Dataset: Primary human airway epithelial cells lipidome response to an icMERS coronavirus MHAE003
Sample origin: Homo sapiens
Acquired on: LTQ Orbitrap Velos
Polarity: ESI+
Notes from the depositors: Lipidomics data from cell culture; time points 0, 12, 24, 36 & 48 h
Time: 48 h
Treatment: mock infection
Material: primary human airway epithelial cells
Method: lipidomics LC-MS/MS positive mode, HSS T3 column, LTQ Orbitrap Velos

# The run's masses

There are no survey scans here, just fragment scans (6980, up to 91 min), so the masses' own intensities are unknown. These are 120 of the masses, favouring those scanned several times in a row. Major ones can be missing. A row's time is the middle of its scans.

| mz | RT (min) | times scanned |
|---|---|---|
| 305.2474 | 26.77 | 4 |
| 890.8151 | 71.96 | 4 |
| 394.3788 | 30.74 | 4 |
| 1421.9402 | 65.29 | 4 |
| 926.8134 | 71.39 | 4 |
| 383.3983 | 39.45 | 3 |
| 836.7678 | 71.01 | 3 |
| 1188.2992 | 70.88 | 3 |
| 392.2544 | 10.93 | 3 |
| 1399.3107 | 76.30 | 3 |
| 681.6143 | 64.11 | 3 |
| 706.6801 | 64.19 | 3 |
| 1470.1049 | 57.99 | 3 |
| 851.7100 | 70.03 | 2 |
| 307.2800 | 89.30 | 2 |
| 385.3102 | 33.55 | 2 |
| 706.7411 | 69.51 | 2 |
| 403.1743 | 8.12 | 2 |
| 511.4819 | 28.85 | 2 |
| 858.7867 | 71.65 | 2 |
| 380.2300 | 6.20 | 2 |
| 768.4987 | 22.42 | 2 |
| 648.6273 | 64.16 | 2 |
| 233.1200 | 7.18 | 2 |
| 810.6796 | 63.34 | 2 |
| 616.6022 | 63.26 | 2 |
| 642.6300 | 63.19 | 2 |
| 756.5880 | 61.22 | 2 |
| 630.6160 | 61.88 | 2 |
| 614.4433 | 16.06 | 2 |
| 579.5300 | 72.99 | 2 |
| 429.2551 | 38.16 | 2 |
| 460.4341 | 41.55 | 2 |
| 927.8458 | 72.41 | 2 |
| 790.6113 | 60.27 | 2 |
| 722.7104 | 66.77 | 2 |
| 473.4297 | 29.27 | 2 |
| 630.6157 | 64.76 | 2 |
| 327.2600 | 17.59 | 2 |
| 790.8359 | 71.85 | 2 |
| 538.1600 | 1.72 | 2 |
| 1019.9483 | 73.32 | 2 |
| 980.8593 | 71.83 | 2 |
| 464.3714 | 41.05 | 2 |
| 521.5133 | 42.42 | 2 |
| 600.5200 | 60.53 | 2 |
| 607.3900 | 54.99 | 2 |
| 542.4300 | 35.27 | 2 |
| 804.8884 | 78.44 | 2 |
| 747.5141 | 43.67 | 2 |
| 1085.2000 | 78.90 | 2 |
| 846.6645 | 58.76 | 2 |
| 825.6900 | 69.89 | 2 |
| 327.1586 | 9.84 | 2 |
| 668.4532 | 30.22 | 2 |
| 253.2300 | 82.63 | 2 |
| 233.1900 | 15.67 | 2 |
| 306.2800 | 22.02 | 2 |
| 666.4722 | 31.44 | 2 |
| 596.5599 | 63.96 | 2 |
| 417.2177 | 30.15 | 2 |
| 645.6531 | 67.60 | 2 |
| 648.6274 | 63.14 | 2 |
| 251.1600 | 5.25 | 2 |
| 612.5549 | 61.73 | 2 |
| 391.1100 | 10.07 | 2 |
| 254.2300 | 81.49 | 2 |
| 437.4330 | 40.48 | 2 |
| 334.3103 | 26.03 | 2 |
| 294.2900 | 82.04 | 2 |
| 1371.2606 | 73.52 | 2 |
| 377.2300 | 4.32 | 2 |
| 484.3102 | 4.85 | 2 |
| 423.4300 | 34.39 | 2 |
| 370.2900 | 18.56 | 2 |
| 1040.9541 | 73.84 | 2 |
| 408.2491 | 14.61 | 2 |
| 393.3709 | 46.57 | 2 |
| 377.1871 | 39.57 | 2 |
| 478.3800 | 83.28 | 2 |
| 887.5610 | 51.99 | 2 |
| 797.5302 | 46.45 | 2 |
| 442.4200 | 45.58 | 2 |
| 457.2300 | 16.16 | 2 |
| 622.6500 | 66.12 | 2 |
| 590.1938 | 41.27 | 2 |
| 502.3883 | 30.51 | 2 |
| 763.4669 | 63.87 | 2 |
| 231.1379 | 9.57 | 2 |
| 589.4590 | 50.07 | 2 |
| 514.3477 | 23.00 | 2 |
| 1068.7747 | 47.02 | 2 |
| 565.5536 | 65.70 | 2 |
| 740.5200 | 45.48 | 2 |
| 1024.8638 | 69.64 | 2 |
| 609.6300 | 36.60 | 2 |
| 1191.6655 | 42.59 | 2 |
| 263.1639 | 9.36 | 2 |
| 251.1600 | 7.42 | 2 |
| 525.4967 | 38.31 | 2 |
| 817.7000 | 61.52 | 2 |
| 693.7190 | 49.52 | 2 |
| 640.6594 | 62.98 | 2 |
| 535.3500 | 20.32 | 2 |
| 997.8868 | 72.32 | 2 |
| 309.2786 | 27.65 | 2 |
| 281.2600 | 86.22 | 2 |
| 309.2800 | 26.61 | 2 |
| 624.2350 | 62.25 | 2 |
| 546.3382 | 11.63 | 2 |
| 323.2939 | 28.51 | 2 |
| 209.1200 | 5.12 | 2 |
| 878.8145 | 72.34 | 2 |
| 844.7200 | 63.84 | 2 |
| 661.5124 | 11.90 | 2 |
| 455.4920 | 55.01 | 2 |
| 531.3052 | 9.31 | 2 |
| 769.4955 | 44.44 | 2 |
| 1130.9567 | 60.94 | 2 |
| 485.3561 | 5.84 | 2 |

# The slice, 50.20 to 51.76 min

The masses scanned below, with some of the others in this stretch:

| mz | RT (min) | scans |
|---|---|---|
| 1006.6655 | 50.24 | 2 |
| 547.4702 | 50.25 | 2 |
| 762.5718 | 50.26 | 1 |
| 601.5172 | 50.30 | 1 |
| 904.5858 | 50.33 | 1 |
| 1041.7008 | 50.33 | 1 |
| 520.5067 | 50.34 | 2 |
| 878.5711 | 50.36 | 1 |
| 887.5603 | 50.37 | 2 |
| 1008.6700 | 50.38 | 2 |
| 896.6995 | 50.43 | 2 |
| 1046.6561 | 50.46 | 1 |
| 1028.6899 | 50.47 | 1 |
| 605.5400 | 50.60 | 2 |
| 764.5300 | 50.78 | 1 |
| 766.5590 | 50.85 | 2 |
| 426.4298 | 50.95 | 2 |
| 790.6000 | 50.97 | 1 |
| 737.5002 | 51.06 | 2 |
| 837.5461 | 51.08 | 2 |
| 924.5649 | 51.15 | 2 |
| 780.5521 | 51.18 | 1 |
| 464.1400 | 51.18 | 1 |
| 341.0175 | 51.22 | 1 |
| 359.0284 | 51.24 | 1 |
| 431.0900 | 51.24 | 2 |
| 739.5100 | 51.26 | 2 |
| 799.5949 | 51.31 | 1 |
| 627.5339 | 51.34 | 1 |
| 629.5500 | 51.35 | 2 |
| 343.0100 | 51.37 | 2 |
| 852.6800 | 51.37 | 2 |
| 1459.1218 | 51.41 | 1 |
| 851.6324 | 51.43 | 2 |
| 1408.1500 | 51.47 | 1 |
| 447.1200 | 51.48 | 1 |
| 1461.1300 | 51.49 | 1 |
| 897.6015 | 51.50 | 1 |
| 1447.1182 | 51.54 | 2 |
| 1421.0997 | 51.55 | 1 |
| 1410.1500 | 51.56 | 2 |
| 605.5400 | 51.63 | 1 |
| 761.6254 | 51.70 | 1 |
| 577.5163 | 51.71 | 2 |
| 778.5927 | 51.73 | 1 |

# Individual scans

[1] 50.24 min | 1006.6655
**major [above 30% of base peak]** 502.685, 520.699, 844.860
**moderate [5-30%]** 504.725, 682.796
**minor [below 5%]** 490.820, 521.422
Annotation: The ion is C52H96NO17+. This scan alone may not settle the call. Much of the strong signal is not assigned to this ion.

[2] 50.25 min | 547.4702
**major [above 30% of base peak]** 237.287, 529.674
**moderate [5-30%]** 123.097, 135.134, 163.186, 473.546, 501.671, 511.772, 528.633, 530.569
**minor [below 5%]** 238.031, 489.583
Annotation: The ion is C35H63O4+. This scan alone may not settle the call.

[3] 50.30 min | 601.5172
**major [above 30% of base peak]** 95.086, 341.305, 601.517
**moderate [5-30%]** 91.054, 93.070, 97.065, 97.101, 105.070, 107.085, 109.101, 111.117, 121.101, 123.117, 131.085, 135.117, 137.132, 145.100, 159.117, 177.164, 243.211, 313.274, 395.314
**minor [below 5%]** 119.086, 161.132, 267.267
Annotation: Tentative composition C39H69O4+.
Peaks: 601.517: C39H69O4+ (precursor); 395.314: C24H43O4+; 341.305: C21H41O3+; 313.274: C19H37O3+; 267.267: C18H35O+; 243.211: C18H27+; 177.164: C13H21+; 161.132: C12H17+; 159.117: C12H15+; 145.100: C11H13+; 137.132: C10H17+; 135.117: C10H15+; 131.085: C10H11+; 123.117: C9H15+; 121.101: C9H13+; 119.086: C9H11+; 111.117: C8H15+; 109.101: C8H13+; 107.085: C8H11+; 105.070: C8H9+; 97.101: C7H13+; 97.065: C6H9O+; 95.086: C7H11+; 93.070: C7H9+; 91.054: C7H7+

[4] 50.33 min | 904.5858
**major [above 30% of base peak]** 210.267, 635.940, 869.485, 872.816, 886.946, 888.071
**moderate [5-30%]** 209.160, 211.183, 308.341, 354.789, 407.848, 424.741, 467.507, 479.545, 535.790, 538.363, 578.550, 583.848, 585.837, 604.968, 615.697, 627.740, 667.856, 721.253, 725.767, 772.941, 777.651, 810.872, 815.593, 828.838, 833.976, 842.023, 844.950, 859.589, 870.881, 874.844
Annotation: Tentative composition C47H87NO13P+. This ion alone may not settle the call. Much of the strong signal is not assigned to this ion.

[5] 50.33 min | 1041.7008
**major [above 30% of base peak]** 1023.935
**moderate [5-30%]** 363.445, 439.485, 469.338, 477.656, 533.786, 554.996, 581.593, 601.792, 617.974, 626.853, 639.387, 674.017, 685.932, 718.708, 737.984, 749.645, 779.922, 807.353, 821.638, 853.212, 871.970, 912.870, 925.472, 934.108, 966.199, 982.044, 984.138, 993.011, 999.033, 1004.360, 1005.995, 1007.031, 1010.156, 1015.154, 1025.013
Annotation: Tentative composition C52H101N2O18+. This ion alone may not settle the call. Much of the strong signal is not assigned to this ion.

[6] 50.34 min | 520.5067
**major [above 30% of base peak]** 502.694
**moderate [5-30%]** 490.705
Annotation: Tentative composition C34H66NO2+. Much of the strong signal is not assigned to this ion.

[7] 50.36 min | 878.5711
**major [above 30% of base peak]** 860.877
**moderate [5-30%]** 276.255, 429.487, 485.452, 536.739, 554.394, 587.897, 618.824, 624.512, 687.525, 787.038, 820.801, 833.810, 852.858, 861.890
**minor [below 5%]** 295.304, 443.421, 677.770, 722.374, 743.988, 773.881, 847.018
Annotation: Tentative composition C45H85NO13P+. This ion alone may not settle the call. Much of the strong signal is not assigned to this ion.

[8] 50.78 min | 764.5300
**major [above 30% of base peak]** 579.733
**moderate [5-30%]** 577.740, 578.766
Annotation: Tentative composition C40H77NO10P+. What was isolated is the M+2 isotope of that ion.

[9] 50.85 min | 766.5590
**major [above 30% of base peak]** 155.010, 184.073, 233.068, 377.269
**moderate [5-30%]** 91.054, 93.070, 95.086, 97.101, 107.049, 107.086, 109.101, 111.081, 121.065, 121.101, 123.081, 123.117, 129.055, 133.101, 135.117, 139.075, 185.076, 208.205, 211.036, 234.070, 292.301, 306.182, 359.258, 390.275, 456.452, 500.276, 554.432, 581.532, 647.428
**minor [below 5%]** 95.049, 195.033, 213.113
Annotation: Tentative composition C40H81NO10P+. This scan alone may not settle the call.
Peaks: 390.275: C20H41NO4P+; 377.269: C23H37O4+; 359.258: C23H35O3+; 306.182: C14H29NO4P+; 292.301: C20H38N+; 233.068: C12H11NO4+•; 213.113: C11H17O4+; 211.036: C6H12O6P+; 208.205: C14H26N+; 184.073: C5H15NO4P+; 155.010: C3H8O5P+; 139.075: C8H11O2+; 135.117: C10H15+; 133.101: C10H13+; 129.055: C6H9O3+; 123.117: C9H15+; 123.081: C8H11O+; 121.101: C9H13+; 121.065: C8H9O+; 111.081: C7H11O+; 109.101: C8H13+; 107.086: C8H11+; 107.049: C7H7O+; 97.101: C7H13+; 95.086: C7H11+; 95.049: C6H7O+; 93.070: C7H9+; 91.054: C7H7+

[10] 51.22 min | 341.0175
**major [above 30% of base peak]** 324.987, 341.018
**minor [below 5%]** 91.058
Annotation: Formula candidates: C14H14ClN2O2S2+, score 0.18.

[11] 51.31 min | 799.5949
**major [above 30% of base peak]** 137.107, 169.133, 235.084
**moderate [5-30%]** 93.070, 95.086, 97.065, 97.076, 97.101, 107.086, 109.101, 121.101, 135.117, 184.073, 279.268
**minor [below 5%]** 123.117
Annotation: By mass alone: 137.107 C8H13N2+, 135.117 C10H15+, 121.101 C9H13+, 109.101 C8H13+, 107.086 C8H11+, 97.101 C7H13+, 97.076 C5H9N2+, 95.086 C7H11+, 93.070 C7H9+.

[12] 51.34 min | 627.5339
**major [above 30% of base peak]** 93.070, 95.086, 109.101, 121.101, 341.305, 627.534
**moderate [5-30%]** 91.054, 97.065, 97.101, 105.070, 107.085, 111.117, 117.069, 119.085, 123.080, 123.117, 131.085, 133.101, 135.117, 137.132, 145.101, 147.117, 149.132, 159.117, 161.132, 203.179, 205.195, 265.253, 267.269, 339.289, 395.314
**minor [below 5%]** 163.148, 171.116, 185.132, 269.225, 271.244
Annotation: Tentative composition C41H71O4+.
Peaks: 627.534: C41H71O4+ (precursor); 395.314: C24H43O4+; 341.305: C21H41O3+; 339.289: C21H39O3+; 271.244: C20H31+; 269.225: C20H29+; 267.269: C18H35O+; 265.253: C18H33O+; 205.195: C15H25+; 203.179: C15H23+; 185.132: C14H17+; 171.116: C13H15+; 163.148: C12H19+; 161.132: C12H17+; 159.117: C12H15+; 149.132: C11H17+; 147.117: C11H15+; 145.101: C11H13+; 137.132: C10H17+; 135.117: C10H15+; 133.101: C10H13+; 131.085: C10H11+; 123.117: C9H15+; 123.080: C8H11O+; 121.101: C9H13+; 119.085: C9H11+; 117.069: C9H9+; 111.117: C8H15+; 109.101: C8H13+; 107.085: C8H11+; 105.070: C8H9+; 97.101: C7H13+; 97.065: C6H9O+; 95.086: C7H11+; 93.070: C7H9+; 91.054: C7H7+

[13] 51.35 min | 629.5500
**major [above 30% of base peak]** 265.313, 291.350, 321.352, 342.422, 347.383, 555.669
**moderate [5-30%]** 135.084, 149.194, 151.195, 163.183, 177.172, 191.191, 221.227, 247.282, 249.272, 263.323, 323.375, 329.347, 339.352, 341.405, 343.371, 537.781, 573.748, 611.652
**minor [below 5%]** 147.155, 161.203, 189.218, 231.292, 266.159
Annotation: The ion is C41H73O4+. This scan alone may not settle the call. Much of the strong signal is not assigned to this ion.

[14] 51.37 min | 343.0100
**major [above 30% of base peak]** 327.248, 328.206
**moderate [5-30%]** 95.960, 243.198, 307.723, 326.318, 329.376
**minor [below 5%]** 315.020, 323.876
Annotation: Reads as inorganic or metal-containing ion. This scan alone may not settle the call.

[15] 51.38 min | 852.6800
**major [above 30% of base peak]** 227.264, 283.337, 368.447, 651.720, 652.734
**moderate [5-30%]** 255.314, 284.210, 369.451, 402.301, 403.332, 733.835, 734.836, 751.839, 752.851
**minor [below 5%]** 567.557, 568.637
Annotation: Tentative composition C46H94NO12+. This scan alone may not settle the call.

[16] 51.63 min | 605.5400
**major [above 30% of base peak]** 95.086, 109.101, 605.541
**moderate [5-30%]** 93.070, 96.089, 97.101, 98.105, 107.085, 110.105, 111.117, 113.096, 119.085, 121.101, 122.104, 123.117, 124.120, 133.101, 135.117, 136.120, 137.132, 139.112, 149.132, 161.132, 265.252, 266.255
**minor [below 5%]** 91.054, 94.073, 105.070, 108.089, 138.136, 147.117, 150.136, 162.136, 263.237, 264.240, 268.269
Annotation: By mass alone: 149.132 C11H17+, 147.117 C11H15+, 137.132 C10H17+, 135.117 C10H15+, 133.101 C10H13+, 123.117 C9H15+, 121.101 C9H13+, 119.085 C9H11+, 111.117 C8H15+, 109.101 C8H13+, 107.085 C8H11+, 105.070 C8H9+, 97.101 C7H13+, 95.086 C7H11+, 93.070 C7H9+, 91.054 C7H7+. Formula candidates: C39H74O2P+, score 0.74. If right, neutral C39H73O2P, [M+H]+.

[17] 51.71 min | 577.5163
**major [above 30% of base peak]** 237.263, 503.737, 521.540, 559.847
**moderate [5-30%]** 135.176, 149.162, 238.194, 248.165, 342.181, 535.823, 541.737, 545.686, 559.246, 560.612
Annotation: The ion is C37H69O4+. This scan alone may not settle the call.

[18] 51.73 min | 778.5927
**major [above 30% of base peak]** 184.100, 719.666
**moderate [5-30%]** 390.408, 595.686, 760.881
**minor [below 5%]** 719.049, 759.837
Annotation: Tentative composition C42H85NO9P+.

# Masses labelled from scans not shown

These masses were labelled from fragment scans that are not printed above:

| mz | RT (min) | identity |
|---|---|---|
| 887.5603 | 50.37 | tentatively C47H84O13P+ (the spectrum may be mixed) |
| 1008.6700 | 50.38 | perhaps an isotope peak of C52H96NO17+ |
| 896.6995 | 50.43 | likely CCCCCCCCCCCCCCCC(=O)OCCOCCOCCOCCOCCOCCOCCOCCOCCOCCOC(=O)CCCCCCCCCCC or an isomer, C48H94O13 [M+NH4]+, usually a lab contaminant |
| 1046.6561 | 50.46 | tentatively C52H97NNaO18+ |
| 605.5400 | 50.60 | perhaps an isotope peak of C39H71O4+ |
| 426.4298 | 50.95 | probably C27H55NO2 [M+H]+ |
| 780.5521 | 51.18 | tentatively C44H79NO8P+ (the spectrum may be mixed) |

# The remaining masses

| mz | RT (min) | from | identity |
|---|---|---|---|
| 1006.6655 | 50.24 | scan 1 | probably C52H96NO17+ (the spectrum may be mixed) |
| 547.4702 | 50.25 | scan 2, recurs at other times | probably C35H63O4+ (perhaps background, or a peak's tail) |
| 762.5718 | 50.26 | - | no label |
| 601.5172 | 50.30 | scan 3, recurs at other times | tentatively C39H69O4+ (perhaps background, or a peak's tail) |
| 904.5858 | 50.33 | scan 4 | tentatively C47H87NO13P+ (the spectrum may be mixed) |
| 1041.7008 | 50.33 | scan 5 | tentatively C52H101N2O18+ (the spectrum may be mixed) |
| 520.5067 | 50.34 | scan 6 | tentatively C34H66NO2+ (the spectrum may be mixed) |
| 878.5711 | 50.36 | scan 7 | tentatively C45H85NO13P+ (the spectrum may be mixed) |
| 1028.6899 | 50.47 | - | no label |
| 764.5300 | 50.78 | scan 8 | perhaps an isotope peak of C40H77NO10P+ |
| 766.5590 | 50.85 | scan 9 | tentatively C40H81NO10P+ |
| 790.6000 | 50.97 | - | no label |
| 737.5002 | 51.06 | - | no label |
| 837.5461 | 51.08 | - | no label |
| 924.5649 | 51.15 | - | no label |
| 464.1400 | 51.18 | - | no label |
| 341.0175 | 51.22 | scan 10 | no label |
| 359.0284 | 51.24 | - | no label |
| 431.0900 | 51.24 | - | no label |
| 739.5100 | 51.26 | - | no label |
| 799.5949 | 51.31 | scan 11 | no label |
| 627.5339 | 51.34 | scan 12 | tentatively C41H71O4+ |
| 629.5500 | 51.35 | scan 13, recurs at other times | probably C41H73O4+ (the spectrum may be mixed) (perhaps background, or a peak's tail) |
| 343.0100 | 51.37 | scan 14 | probably an inorganic or metal-containing ion |
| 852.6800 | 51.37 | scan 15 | tentatively C46H94NO12+ |
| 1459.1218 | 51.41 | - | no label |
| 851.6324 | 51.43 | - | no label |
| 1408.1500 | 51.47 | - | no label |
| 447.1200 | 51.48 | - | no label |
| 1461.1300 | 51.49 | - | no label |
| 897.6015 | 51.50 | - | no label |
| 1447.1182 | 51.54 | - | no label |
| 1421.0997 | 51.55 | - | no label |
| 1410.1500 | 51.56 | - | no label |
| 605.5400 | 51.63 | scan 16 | no label |
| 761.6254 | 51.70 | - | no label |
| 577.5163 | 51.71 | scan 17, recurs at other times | probably C37H69O4+ (perhaps background, or a peak's tail) |
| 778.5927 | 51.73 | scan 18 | tentatively C42H85NO9P+ |